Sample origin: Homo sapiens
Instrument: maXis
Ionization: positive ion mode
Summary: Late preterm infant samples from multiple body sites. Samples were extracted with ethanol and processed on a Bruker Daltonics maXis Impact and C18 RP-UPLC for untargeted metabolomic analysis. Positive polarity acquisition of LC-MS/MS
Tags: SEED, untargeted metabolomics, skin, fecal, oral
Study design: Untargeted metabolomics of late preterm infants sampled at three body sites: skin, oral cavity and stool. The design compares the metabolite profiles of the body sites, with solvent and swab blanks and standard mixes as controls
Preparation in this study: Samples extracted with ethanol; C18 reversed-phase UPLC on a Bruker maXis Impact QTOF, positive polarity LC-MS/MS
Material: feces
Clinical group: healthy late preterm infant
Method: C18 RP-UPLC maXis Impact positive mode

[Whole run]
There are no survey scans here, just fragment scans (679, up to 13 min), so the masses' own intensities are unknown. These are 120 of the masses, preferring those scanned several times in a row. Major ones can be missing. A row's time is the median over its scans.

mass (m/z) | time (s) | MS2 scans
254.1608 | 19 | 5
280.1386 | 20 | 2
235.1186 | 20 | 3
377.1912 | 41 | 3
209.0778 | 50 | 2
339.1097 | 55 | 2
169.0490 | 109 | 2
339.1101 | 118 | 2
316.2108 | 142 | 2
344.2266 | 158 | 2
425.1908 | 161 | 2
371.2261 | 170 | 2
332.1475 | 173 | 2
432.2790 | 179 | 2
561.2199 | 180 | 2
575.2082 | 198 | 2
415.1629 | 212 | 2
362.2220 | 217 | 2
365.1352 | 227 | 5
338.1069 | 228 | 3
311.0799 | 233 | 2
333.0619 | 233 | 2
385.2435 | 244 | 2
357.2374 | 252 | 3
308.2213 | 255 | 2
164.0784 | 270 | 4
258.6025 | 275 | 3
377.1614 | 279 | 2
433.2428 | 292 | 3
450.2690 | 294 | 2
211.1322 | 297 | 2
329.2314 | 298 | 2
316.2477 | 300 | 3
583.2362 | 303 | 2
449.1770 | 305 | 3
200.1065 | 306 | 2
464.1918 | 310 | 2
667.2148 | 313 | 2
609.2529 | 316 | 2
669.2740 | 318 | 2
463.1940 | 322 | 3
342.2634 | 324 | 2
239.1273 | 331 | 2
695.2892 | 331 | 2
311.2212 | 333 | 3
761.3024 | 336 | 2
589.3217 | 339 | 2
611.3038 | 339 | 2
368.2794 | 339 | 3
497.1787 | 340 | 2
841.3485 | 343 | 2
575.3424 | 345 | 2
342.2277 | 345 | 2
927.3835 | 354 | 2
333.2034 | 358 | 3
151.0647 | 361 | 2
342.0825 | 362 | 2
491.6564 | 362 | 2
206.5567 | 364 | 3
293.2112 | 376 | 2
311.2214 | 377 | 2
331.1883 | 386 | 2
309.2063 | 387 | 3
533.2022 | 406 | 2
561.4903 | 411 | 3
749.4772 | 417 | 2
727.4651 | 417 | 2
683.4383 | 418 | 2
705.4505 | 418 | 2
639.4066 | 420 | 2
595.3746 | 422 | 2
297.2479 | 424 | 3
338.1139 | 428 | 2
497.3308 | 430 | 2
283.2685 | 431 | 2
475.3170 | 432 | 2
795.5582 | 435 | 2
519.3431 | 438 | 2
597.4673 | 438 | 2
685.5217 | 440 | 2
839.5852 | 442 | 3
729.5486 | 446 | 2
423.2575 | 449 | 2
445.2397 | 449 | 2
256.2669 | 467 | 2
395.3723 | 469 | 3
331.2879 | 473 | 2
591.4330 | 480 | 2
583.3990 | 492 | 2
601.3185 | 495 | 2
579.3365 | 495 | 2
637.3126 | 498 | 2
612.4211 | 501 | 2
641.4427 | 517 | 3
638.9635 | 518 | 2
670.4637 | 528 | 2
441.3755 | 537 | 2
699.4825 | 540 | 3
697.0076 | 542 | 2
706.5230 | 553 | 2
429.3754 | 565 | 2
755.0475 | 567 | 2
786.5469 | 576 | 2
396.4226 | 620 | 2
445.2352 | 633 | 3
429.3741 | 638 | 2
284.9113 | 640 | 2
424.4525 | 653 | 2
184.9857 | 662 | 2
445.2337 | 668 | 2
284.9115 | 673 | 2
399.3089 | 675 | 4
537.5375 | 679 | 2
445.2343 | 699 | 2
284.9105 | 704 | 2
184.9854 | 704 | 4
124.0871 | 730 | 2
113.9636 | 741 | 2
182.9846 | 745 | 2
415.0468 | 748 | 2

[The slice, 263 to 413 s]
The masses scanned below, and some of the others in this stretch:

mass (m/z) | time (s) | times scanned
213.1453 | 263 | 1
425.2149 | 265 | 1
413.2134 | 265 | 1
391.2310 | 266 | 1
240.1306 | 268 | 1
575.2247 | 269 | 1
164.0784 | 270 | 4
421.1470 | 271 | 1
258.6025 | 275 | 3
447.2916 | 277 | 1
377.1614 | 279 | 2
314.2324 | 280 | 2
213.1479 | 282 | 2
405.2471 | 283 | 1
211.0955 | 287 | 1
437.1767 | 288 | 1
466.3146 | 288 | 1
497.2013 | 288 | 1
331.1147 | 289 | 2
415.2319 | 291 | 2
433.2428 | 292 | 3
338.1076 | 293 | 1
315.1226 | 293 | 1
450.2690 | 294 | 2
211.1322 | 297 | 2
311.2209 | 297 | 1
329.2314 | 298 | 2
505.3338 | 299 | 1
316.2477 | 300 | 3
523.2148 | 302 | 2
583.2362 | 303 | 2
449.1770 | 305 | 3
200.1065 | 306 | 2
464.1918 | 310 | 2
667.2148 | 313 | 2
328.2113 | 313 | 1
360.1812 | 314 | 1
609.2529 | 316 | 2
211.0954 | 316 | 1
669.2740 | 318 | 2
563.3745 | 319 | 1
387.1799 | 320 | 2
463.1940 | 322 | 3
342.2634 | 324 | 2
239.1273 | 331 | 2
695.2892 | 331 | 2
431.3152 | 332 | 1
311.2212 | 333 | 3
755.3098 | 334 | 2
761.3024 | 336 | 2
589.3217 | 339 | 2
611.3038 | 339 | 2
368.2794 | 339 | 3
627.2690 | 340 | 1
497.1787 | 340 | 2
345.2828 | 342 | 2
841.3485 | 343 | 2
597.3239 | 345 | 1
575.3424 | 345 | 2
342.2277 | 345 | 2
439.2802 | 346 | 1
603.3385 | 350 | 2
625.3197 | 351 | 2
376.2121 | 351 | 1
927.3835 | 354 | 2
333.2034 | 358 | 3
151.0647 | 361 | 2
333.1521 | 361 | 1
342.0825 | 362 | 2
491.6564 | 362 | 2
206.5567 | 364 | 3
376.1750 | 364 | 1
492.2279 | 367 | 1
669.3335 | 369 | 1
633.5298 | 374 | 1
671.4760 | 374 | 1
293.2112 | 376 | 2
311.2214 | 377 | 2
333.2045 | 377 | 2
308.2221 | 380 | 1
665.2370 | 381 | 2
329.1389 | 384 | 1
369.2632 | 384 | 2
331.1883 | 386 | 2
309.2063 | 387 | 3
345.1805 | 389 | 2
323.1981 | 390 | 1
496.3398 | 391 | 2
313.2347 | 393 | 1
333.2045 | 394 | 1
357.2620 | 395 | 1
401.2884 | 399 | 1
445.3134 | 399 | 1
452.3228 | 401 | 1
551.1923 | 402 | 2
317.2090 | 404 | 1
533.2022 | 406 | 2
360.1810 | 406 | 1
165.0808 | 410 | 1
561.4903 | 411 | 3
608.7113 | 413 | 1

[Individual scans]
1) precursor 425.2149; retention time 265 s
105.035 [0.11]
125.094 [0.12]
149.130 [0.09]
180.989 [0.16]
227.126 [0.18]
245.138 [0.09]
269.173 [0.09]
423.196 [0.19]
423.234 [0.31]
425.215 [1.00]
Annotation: No confident formula. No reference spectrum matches.

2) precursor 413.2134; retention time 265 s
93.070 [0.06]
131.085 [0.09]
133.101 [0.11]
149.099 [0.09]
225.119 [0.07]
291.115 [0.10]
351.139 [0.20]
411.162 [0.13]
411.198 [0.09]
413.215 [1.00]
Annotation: Tentative composition C21H33O8+. A better scan would help confirm this.

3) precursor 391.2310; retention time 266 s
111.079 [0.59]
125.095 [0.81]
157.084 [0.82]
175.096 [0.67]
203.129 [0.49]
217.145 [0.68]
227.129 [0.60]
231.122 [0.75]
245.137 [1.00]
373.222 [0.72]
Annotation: Tentative composition C19H35O8+. A better scan would help confirm this.

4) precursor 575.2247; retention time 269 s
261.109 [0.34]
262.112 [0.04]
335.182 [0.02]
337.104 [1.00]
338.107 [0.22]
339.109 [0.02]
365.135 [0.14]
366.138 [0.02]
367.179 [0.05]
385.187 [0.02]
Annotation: Tentative composition C31H36NaO9+. Confidence 0.60.
Peaks:
  m/z 261.109 C13H18NaO4+
  m/z 337.104 C18H18NaO5+
  m/z 365.135 C20H22NaO5+

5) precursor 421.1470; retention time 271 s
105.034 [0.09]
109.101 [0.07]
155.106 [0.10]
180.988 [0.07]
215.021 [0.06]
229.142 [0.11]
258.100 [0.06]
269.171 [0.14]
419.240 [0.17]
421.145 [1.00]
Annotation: Tentative composition C19H26NaO9+. A better scan would help confirm this.

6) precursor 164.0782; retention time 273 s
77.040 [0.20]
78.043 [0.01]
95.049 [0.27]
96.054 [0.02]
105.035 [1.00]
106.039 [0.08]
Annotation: Composition C10H11O2+; not identified further. What was isolated is the M+1 isotope of that ion.

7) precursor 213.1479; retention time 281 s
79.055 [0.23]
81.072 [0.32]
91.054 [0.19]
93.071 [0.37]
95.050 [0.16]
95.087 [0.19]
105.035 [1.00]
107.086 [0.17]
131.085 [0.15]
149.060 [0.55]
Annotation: Composition C12H21O3+; not identified further. Another ion of the same compound would help confirm this.

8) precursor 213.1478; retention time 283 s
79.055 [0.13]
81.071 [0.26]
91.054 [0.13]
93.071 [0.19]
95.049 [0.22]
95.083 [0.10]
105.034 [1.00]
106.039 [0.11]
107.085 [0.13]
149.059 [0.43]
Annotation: Composition C12H21O3+; not identified further. Another ion of the same compound would help confirm this. Confidence 0.93.
Peaks:
  m/z 91.054 C7H7+
  m/z 93.071 C7H9+
  m/z 95.049 C6H7O+
  m/z 105.034 C7H5O+
  m/z 107.085 C8H11+

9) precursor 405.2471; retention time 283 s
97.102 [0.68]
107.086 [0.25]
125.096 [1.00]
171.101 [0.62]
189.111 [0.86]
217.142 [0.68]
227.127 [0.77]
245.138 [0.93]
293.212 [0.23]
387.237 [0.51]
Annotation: Tentative composition C20H37O8+.
Peaks:
  m/z 97.102 C7H13+
  m/z 107.086 C8H11+
  m/z 125.096 C8H13O+
  m/z 171.101 C9H15O3+
  m/z 189.111 C9H17O4+
  m/z 217.142 C11H21O4+
  m/z 227.127 C12H19O4+
  m/z 245.138 C12H21O5+
  m/z 293.212 C18H29O3+
  m/z 387.237 C20H35O7+

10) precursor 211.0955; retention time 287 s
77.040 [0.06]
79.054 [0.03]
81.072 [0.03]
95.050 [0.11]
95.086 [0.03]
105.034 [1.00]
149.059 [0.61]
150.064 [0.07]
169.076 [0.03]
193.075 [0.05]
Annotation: [M+H]+ of C11H14O4, probably 2-(2-Hydroxyethoxy)ethyl benzoate, O=C(OCCOCCO)c1ccccc1. Confidence 0.74. Likely class: Benzene and substituted derivatives.
Chance of each structure for C11H14O4 [M+H]+:
  2-(2-Hydroxyethoxy)ethyl benzoate, O=C(OCCOCCO)c1ccccc1: 0.74
  not listed: 0.26
Peaks:
  m/z 105.034 C7H5O+ benzoyl
  m/z 149.059 C9H9O2+ (piece *CCOC(=O)c1ccccc1)

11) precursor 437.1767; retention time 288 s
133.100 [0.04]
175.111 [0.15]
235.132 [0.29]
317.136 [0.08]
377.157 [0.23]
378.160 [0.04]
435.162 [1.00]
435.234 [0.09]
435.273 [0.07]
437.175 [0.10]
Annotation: Ion C20H30NaO9+, likely [M+Na]+ of C20H30O9; structure open.

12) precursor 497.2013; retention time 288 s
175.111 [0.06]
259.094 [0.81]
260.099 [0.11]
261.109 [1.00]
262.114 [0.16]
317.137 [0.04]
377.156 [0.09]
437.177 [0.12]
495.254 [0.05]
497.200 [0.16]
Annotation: Tentative composition C22H34NaO11+. A better scan would help confirm this. Confidence 0.67.
Peaks:
  m/z 175.111 C12H15O+
  m/z 259.094 C13H16NaO4+
  m/z 261.109 C13H18NaO4+
  m/z 317.137 C16H22NaO5+
  m/z 437.177 C20H30NaO9+
  m/z 497.200 C22H34NaO11+ precursor

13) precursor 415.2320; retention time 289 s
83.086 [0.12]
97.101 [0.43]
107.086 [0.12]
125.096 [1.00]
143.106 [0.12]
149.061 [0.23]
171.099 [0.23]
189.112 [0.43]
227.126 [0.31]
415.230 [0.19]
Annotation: Tentative composition C21H35O8+. Confidence 0.67.
Peaks:
  m/z 83.086 C6H11+
  m/z 97.101 C7H13+
  m/z 107.086 C8H11+
  m/z 125.096 C8H13O+
  m/z 143.106 C8H15O2+
  m/z 189.112 C9H17O4+
  m/z 227.126 C12H19O4+
  m/z 415.230 C21H35O8+ precursor

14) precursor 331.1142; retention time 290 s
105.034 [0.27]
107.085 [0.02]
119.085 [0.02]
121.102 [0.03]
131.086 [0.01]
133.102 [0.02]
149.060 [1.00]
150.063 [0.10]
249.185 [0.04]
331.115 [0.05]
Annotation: Ion C16H20NaO6+, likely [M+Na]+ of C16H20O6; structure open. Confidence 0.82.
Chance of each structure for C16H20O6 [M+Na]+:
  2-[2-(2-prop-2-enoyloxyethoxy)ethoxy]ethyl benzoate, C=CC(=O)OCCOCCOCCOC(=O)c1ccccc1: 0.09
  CCOC(=O)CC1(C2(c3ccccc3)OCCO2)OCCO1: 0.08
  not listed: 0.83
Peaks:
  m/z 105.034 C7H5O+
  m/z 149.060 C9H9O2+
  m/z 331.115 C16H20NaO6+ precursor

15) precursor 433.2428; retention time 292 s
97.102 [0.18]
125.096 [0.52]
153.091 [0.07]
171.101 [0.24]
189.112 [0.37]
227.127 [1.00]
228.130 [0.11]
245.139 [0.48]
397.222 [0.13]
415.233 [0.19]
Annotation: Tentative composition C21H37O9+.
Peaks:
  m/z 97.102 C7H13+
  m/z 125.096 C8H13O+
  m/z 153.091 C9H13O2+
  m/z 171.101 C9H15O3+
  m/z 189.112 C9H17O4+
  m/z 227.127 C12H19O4+
  m/z 245.139 C12H21O5+
  m/z 397.222 C21H33O7+
  m/z 415.233 C21H35O8+

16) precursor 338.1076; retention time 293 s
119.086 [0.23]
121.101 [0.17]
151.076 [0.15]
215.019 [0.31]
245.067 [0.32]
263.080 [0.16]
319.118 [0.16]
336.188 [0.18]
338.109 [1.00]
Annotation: Tentative composition C18H18NaO5+. What was isolated is the M+1 isotope of that ion.

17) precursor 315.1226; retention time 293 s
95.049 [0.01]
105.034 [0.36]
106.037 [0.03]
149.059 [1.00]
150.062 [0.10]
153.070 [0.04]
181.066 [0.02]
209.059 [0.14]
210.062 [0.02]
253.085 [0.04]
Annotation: [M+H]+ of C18H18O5; best candidate, uncertain: Diethylene glycol dibenzoate, O=C(OCCOCCOC(=O)c1ccccc1)c1ccccc1. Confidence 0.52. Likely class: Benzene and substituted derivatives.
Chance of each structure for C18H18O5 [M+H]+:
  Diethylene glycol dibenzoate, O=C(OCCOCCOC(=O)c1ccccc1)c1ccccc1: 0.52
  O=C(OCCOCCO)c1ccc(C(=O)c2ccccc2)cc1 (in silico): 0.08
  not listed: 0.40
Peaks:
  m/z 105.034 C7H5O+
  m/z 149.059 C9H9O2+
  m/z 209.059 C14H9O2+
  m/z 253.085 C16H13O3+

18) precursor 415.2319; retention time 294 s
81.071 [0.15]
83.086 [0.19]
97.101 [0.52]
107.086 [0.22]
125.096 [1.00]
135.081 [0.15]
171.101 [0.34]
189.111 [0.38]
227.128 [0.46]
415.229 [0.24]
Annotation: Composition C21H35O8+; not identified further. Confidence 0.94.
Peaks:
  m/z 83.086 C6H11+
  m/z 97.101 C7H13+
  m/z 107.086 C8H11+
  m/z 125.096 C8H13O+
  m/z 171.101 C9H15O3+
  m/z 189.111 C9H17O4+
  m/z 227.128 C12H19O4+
  m/z 415.229 C21H35O8+ precursor

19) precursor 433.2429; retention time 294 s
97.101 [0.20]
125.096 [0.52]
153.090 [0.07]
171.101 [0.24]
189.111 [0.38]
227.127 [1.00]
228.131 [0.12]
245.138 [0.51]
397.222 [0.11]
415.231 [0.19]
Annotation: Tentative composition C21H37O9+.
Peaks:
  m/z 97.101 C7H13+
  m/z 125.096 C8H13O+
  m/z 153.090 C9H13O2+
  m/z 171.101 C9H15O3+
  m/z 189.111 C9H17O4+
  m/z 227.127 C12H19O4+
  m/z 245.138 C12H21O5+
  m/z 397.222 C21H33O7+
  m/z 415.231 C21H35O8+

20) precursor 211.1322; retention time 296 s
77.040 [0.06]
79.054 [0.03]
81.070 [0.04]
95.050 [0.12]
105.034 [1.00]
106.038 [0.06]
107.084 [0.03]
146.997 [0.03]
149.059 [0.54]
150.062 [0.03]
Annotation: Ion C12H19O3+, likely [M+H]+ of C12H18O3; structure open. Confidence 0.85.
Peaks:
  m/z 81.070 C6H9+
  m/z 95.050 C6H7O+
  m/z 105.034 C7H5O+
  m/z 149.059 C9H9O2+

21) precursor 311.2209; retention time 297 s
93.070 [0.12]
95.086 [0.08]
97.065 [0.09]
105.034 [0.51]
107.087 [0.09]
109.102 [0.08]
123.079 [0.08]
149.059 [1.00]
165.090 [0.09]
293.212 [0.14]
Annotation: Composition C18H31O4+; not identified further. A better scan would help confirm this. Confidence 0.94.
Peaks:
  m/z 93.070 C7H9+
  m/z 95.086 C7H11+
  m/z 97.065 C6H9O+
  m/z 105.034 C7H5O+
  m/z 123.079 C8H11O+
  m/z 149.059 C9H9O2+
  m/z 293.212 C18H29O3+

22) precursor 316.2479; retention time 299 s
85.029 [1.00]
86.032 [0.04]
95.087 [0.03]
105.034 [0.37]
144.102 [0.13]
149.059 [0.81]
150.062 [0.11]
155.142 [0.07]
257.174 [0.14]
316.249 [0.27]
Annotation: Lipid: CAR 10:0 (C17H33NO4, [M+H]+).
Peaks:
  m/z 85.029 C4H5O2+
  m/z 105.034 C7H5O+
  m/z 144.102 C7H14NO2+
  m/z 149.059 C9H9O2+
  m/z 155.142 C10H19O+
  m/z 257.174 C14H25O4+
  m/z 316.249 C17H34NO4+ precursor

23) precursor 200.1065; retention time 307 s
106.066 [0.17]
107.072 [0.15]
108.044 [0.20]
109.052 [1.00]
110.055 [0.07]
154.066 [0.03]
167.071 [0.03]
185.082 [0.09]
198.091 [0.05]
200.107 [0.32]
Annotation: Ion C13H14NO+, likely [M+H]+ of C13H13NO; structure open. Confidence 0.98. Likely class: Benzene and substituted derivatives.
Peaks:
  m/z 106.066 C7H8N+
  m/z 107.072 C7H9N+•
  m/z 108.044 C6H6NO+
  m/z 109.052 C6H7NO+•
  m/z 200.107 C13H14NO+ precursor

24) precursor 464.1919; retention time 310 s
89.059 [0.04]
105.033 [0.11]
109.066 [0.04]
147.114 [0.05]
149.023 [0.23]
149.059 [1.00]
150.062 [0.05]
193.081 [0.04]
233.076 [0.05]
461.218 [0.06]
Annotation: Ion C23H30NO9+, likely [M+NH4]+ of C23H26O9; structure open. Confidence 0.94. Likely class: Benzene and substituted derivatives.
Chance of each structure for C23H26O9 [M+NH4]+:
  O=C(OCCOCCOC(=O)c1ccccc1C(=O)OCCOCCO)c1ccccc1 (in silico): 0.23
  not listed: 0.77
Peaks:
  m/z 105.033 C7H5O+
  m/z 149.023 C8H5O3+
  m/z 149.059 C9H9O2+

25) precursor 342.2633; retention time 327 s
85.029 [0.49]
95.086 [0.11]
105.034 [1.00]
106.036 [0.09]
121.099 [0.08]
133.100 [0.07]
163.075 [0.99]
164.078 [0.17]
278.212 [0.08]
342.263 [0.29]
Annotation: Level 3: CAR 12:1 | C19H35NO4 | [M+H]+.
Peaks:
  m/z 85.029 C4H5O2+
  m/z 105.034 C7H5O+
  m/z 163.075 C10H11O2+
  m/z 278.212 C17H28NO2+
  m/z 342.263 C19H36NO4+ precursor

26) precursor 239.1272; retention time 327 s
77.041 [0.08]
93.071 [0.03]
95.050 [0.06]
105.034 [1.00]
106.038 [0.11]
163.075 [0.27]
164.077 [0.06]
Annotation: Ion C13H19O4+, likely [M+H]+ of C13H18O4; structure open. Confidence 1.00. Likely class: Benzene and substituted derivatives.
Chance of each structure for C13H18O4 [M+H]+:
  1-(2-hydroxypropoxy)propan-2-yl benzoate, CC(O)COCC(C)OC(=O)c1ccccc1: 0.12
  3-(3-hydroxypropoxy)propyl benzoate, O=C(OCCCOCCCO)c1ccccc1: 0.09
  2-(2-hydroxypropoxy)propyl benzoate, CC(O)COC(C)COC(=O)c1ccccc1: 0.08
  1-(1-hydroxypropan-2-yloxy)propan-2-yl benzoate, CC(CO)OCC(C)OC(=O)c1ccccc1: 0.05
  2-(1-hydroxypropan-2-yloxy)propyl benzoate, CC(CO)OC(C)COC(=O)c1ccccc1: 0.04
  not listed: 0.62
Peaks:
  m/z 105.034 C7H5O+
  m/z 163.075 C10H11O2+

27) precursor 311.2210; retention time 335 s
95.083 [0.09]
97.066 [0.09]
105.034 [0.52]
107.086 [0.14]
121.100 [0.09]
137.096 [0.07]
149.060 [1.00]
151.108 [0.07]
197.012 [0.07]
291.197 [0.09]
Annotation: Composition C18H31O4+; not identified further. Confidence 0.99.
Peaks:
  m/z 105.034 C7H5O+
  m/z 107.086 C8H11+
  m/z 137.096 C9H13O+
  m/z 149.060 C9H9O2+

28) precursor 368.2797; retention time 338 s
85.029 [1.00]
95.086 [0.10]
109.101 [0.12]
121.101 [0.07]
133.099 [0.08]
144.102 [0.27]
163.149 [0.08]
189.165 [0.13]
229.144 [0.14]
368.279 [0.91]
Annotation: acylcarnitine; CAR 14:2; C21H37NO4; [M+H]+.
Peaks:
  m/z 85.029 C4H5O2+
  m/z 95.086 C7H11+
  m/z 109.101 C8H13+
  m/z 121.101 C9H13+
  m/z 144.102 C7H14NO2+
  m/z 229.144 C12H21O4+
  m/z 368.279 C21H38NO4+ precursor

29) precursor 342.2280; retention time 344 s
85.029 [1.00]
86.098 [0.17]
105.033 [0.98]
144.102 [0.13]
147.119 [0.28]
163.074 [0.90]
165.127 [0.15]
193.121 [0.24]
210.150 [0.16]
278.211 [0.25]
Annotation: Fragments are those of a acylcarnitine. Mass fits CAR 11:2;O, C18H31NO5, as [M+H]+.
Peaks:
  m/z 85.029 C4H5O2+
  m/z 105.033 C7H5O+
  m/z 144.102 C7H14NO2+
  m/z 163.074 C10H11O2+
  m/z 165.127 C11H17O+
  m/z 193.121 C12H17O2+
  m/z 278.211 C17H28NO2+

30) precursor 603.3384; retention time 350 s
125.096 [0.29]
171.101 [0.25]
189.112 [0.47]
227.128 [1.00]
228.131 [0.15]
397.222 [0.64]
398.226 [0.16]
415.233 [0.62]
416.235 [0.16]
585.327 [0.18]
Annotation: Tentative composition C30H51O12+.
Peaks:
  m/z 125.096 C8H13O+
  m/z 171.101 C9H15O3+
  m/z 189.112 C9H17O4+
  m/z 227.128 C12H19O4+
  m/z 397.222 C21H33O7+
  m/z 415.233 C21H35O8+
  m/z 585.327 C30H49O11+

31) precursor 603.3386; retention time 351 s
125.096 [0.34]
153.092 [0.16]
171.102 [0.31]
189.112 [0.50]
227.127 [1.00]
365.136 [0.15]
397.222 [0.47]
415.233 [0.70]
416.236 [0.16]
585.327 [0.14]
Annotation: Tentative composition C30H51O12+.
Peaks:
  m/z 125.096 C8H13O+
  m/z 171.102 C9H15O3+
  m/z 189.112 C9H17O4+
  m/z 227.127 C12H19O4+
  m/z 397.222 C21H33O7+
  m/z 415.233 C21H35O8+
  m/z 585.327 C30H49O11+

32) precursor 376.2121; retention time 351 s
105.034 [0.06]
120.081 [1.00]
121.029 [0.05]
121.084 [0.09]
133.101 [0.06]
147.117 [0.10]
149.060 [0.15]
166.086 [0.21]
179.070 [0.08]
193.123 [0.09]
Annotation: Ion C21H30NO5+, likely [M+H]+ of C21H29NO5; structure open. Confidence 0.93. Likely class: Carboxylic acids and derivatives.
Peaks:
  m/z 105.034 C7H5O+
  m/z 120.081 C8H10N+
  m/z 121.029 C7H5O2+
  m/z 133.101 C10H13+
  m/z 147.117 C11H15+
  m/z 149.060 C9H9O2+
  m/z 166.086 C9H12NO2+
  m/z 179.070 C10H11O3+
  m/z 193.123 C12H17O2+

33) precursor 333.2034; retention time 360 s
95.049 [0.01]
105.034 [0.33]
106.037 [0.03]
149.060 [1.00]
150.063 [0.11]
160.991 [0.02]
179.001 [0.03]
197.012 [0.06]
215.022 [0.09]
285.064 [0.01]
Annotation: Composition C18H30NaO4+; not identified further. Another ion of the same compound would help confirm this. Confidence 0.93.
Peaks:
  m/z 105.034 C7H5O+
  m/z 149.060 C9H9O2+

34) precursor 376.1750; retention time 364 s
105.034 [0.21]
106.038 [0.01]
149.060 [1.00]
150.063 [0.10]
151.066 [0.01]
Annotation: C20H22O6, seen as [M+NH4]+; assigned to Triethylene glycol dibenzoate, O=C(OCCOCCOCCOC(=O)c1ccccc1)c1ccccc1. Confidence 0.97. Likely class: Benzene and substituted derivatives.
Chance of each structure for C20H22O6 [M+NH4]+:
  Triethylene glycol dibenzoate, O=C(OCCOCCOCCOC(=O)c1ccccc1)c1ccccc1: 0.97
  not listed: 0.03
Peaks:
  m/z 105.034 C7H5O+ benzoyl
  m/z 149.060 C9H9O2+ (piece *CCOC(=O)c1ccccc1)

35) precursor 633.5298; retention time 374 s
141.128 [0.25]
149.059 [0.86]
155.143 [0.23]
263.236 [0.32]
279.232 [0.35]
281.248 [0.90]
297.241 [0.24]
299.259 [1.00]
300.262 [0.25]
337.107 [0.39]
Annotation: Composition C36H73O8+; not identified further. Confidence 0.99.
Peaks:
  m/z 141.128 C9H17O+
  m/z 149.059 C9H9O2+
  m/z 155.143 C10H19O+
  m/z 263.236 C18H31O+
  m/z 279.232 C18H31O2+
  m/z 281.248 C18H33O2+
  m/z 297.241 C18H33O3+
  m/z 299.259 C18H35O3+

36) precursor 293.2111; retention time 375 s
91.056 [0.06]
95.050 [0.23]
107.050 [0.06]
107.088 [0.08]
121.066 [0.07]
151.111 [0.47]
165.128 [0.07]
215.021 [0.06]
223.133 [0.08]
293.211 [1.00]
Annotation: Composition C18H29O3+; not identified further. Confidence 0.92.
Peaks:
  m/z 95.050 C6H7O+
  m/z 151.111 C10H15O+
  m/z 165.128 C11H17O+
  m/z 223.133 C13H19O3+
  m/z 293.211 C18H29O3+ precursor

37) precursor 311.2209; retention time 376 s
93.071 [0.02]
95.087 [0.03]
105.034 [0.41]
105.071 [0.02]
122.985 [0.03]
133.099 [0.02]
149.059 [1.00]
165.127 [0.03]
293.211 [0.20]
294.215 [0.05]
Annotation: Composition C18H31O4+; not identified further. Confidence 0.90.
Peaks:
  m/z 105.034 C7H5O+
  m/z 149.059 C9H9O2+
  m/z 293.211 C18H29O3+

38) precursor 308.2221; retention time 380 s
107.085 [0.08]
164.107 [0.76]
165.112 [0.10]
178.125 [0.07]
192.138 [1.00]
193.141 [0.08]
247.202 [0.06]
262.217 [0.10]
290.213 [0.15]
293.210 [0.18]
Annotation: Ion C18H30NO3+, likely [M+H]+ of C18H29NO3; structure open. Confidence 0.97.
Chance of each structure for C18H29NO3 [M+H]+:
  CCCCCc1ccc(C(=O)CCCCCCCC(=O)O)[nH]1 (in silico): 0.15
  not listed: 0.85
Peaks:
  m/z 107.085 C8H11+
  m/z 164.107 C10H14NO+
  m/z 192.138 C12H18NO+
  m/z 262.217 C17H28NO+

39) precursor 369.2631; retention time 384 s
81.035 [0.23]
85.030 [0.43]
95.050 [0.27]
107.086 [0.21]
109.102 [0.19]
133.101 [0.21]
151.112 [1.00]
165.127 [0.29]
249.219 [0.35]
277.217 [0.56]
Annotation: Composition C21H37O5+; not identified further. Confidence 0.93.
Peaks:
  m/z 95.050 C6H7O+
  m/z 107.086 C8H11+
  m/z 133.101 C10H13+
  m/z 151.112 C10H15O+
  m/z 165.127 C11H17O+
  m/z 249.219 C17H29O+
  m/z 277.217 C18H29O2+

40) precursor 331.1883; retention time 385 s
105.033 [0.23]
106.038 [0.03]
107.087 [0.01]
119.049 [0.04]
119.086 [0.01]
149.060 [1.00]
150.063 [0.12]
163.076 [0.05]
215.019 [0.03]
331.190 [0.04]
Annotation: [M+Na]+ of C18H28O4; best candidate, uncertain: 2-(2-heptoxyethoxy)ethyl benzoate, CCCCCCCOCCOCCOC(=O)c1ccccc1. Confidence 0.58.
Chance of each structure for C18H28O4 [M+Na]+:
  2-(2-heptoxyethoxy)ethyl benzoate, CCCCCCCOCCOCCOC(=O)c1ccccc1: 0.58
  not listed: 0.42
Peaks:
  m/z 105.033 C7H5O+
  m/z 149.060 C9H9O2+
  m/z 331.190 C18H28NaO4+ precursor

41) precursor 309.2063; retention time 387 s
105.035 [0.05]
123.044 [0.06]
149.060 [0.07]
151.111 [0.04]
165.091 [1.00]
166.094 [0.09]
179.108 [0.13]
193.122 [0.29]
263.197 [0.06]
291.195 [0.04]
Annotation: Appears at about the same time as scan 40, and the two masses fit one molecule, C18H28O4, as [M+Na]+ there and [M+H]+ here. That would make the ion C18H29O4+.
Peaks:
  m/z 123.044 C7H7O2+
  m/z 149.060 C9H9O2+
  m/z 165.091 C10H13O2+
  m/z 193.122 C12H17O2+
  m/z 291.195 C18H27O3+

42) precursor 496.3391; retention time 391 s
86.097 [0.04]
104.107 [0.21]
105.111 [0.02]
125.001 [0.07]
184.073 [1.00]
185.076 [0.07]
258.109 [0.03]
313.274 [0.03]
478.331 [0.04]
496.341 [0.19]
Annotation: [M+H]+ of LPC 16:0, C24H50NO7P (rule-based lipid annotation).
Peaks:
  m/z 86.097 C5H12N+
  m/z 104.107 C5H14NO+
  m/z 184.073 C5H15NO4P+
  m/z 478.331 C24H49NO6P+
  m/z 496.341 C24H51NO7P+ precursor

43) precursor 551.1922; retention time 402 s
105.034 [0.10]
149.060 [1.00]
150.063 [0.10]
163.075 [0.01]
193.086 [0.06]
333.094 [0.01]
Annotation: Composition C30H31O10+; not identified further. Confidence 0.99. Likely class: Benzene and substituted derivatives.
Peaks:
  m/z 105.034 C7H5O+
  m/z 149.060 C9H9O2+
  m/z 193.086 C11H13O3+

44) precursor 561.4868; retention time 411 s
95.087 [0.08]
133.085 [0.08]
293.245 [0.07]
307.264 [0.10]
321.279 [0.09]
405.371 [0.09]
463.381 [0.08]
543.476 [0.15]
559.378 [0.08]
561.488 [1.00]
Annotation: Composition C36H65O4+; not identified further. Confidence 1.00. Likely class: Fatty Acyls.
Peaks:
  m/z 307.264 C20H35O2+
  m/z 321.279 C21H37O2+
  m/z 405.371 C27H49O2+
  m/z 543.476 C36H63O3+
  m/z 561.488 C36H65O4+ precursor

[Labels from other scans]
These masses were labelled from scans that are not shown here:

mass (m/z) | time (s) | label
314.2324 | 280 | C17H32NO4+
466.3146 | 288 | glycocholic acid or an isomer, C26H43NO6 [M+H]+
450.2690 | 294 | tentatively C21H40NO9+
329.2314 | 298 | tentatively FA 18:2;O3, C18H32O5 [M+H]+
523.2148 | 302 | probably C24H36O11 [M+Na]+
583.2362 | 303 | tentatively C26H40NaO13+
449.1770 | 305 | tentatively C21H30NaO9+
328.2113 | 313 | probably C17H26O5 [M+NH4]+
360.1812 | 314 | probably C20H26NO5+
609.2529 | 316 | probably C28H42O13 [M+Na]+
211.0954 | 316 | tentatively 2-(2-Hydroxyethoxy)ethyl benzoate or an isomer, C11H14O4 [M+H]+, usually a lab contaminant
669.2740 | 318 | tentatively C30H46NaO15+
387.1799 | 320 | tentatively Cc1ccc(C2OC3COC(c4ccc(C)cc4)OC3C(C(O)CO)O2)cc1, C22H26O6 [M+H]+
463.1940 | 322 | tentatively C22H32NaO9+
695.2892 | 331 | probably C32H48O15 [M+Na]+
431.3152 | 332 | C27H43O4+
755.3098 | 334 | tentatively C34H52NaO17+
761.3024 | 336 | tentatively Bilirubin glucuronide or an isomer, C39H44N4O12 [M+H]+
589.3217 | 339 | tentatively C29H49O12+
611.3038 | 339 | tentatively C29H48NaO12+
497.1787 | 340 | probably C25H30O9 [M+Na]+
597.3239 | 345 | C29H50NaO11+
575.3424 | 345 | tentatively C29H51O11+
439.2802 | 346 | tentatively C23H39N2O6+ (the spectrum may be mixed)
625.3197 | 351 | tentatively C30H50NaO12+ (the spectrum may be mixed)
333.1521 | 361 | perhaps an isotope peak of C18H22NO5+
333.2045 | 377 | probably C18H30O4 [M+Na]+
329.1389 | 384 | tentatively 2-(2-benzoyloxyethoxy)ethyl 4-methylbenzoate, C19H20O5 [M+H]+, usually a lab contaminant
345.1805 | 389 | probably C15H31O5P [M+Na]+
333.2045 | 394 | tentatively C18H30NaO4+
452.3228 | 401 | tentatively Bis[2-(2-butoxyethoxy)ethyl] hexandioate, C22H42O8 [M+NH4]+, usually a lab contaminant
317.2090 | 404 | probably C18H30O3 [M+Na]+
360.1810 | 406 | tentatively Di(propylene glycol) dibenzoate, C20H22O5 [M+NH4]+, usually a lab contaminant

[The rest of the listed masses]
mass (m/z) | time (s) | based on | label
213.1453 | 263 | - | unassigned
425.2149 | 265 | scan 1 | unassigned
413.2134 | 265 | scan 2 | tentatively C21H33O8+
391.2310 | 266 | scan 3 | tentatively C19H35O8+
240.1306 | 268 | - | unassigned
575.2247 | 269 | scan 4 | tentatively C31H36NaO9+
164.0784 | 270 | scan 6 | perhaps an isotope peak of C10H11O2+
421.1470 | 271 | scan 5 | tentatively C19H26NaO9+
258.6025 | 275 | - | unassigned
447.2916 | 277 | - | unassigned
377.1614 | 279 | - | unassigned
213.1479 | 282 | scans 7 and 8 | probably C12H21O3+
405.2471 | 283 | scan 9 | tentatively C20H37O8+
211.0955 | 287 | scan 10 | likely 2-(2-Hydroxyethoxy)ethyl benzoate, C11H14O4 [M+H]+, usually a lab contaminant
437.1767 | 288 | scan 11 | probably C20H30O9 [M+Na]+
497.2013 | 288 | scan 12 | tentatively C22H34NaO11+
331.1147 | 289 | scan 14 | probably C16H20O6 [M+Na]+
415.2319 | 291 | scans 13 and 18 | tentatively C21H35O8+
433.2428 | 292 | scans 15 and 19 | tentatively C21H37O9+
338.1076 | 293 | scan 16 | perhaps an isotope peak of C18H18NaO5+
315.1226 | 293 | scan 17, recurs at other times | tentatively Diethylene glycol dibenzoate, C18H18O5 [M+H]+, usually a lab contaminant (perhaps background, or a peak's tail)
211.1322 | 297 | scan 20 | probably C12H18O3 [M+H]+
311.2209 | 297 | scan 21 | probably C18H31O4+
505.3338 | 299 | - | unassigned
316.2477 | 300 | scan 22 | CAR 10:0, C17H33NO4 [M+H]+
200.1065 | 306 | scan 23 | probably C13H13NO [M+H]+
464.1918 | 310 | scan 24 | probably C23H26O9 [M+NH4]+
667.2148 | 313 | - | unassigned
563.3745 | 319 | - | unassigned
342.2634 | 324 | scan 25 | CAR 12:1, C19H35NO4 [M+H]+
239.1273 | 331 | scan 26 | probably C13H18O4 [M+H]+
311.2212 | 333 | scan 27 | C18H31O4+
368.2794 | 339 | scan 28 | CAR 14:2, C21H37NO4 [M+H]+
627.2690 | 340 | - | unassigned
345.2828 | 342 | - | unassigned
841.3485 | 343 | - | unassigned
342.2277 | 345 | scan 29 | CAR 11:2;O, C18H31NO5 [M+H]+
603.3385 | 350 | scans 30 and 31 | tentatively C30H51O12+
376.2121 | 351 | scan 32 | probably C21H29NO5 [M+H]+
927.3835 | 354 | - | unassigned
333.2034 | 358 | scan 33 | probably C18H30NaO4+
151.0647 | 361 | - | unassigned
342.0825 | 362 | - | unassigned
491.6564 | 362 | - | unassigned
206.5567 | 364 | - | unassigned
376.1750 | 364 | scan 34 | Triethylene glycol dibenzoate, C20H22O6 [M+NH4]+, usually a lab contaminant
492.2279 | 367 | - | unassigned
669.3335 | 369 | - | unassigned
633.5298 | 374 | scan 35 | C36H73O8+
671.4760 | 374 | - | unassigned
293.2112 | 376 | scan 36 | C18H29O3+
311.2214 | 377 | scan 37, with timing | probably [M+H]+ of the molecule that gives 333.2045 (C18H30O4)
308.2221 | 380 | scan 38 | probably C18H29NO3 [M+H]+
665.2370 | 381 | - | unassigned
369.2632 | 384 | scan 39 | C21H37O5+
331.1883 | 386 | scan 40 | tentatively 2-(2-heptoxyethoxy)ethyl benzoate, C18H28O4 [M+Na]+, usually a lab contaminant
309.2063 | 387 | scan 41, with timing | probably [M+H]+ of the molecule that gives 331.1883 (tentatively 2-(2-heptoxyethoxy)ethyl benzoate), usually a lab contaminant
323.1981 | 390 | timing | probably [M+H]+ of the molecule that gives 345.1805 (C15H31O5P)
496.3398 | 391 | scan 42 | LPC 16:0, C24H50NO7P [M+H]+
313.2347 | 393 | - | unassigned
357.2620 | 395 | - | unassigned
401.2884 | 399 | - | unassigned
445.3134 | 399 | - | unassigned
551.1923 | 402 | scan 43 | C30H31O10+
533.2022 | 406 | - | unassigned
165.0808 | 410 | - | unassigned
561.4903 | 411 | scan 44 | C36H65O4+
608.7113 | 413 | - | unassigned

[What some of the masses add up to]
- At 377 s, 2 masses probably come from one molecule, C18H30O4: 333.2045 [M+Na]+ and 311.2214 [M+H]+.
- At 386 s, 2 masses probably come from one molecule, tentatively 2-(2-heptoxyethoxy)ethyl benzoate (C18H28O4), usually a lab contaminant: 331.1883 [M+Na]+ and 309.2063 [M+H]+.
- At 389 s, 2 masses probably come from one molecule, C15H31O5P: 345.1805 [M+Na]+ and 323.1981 [M+H]+.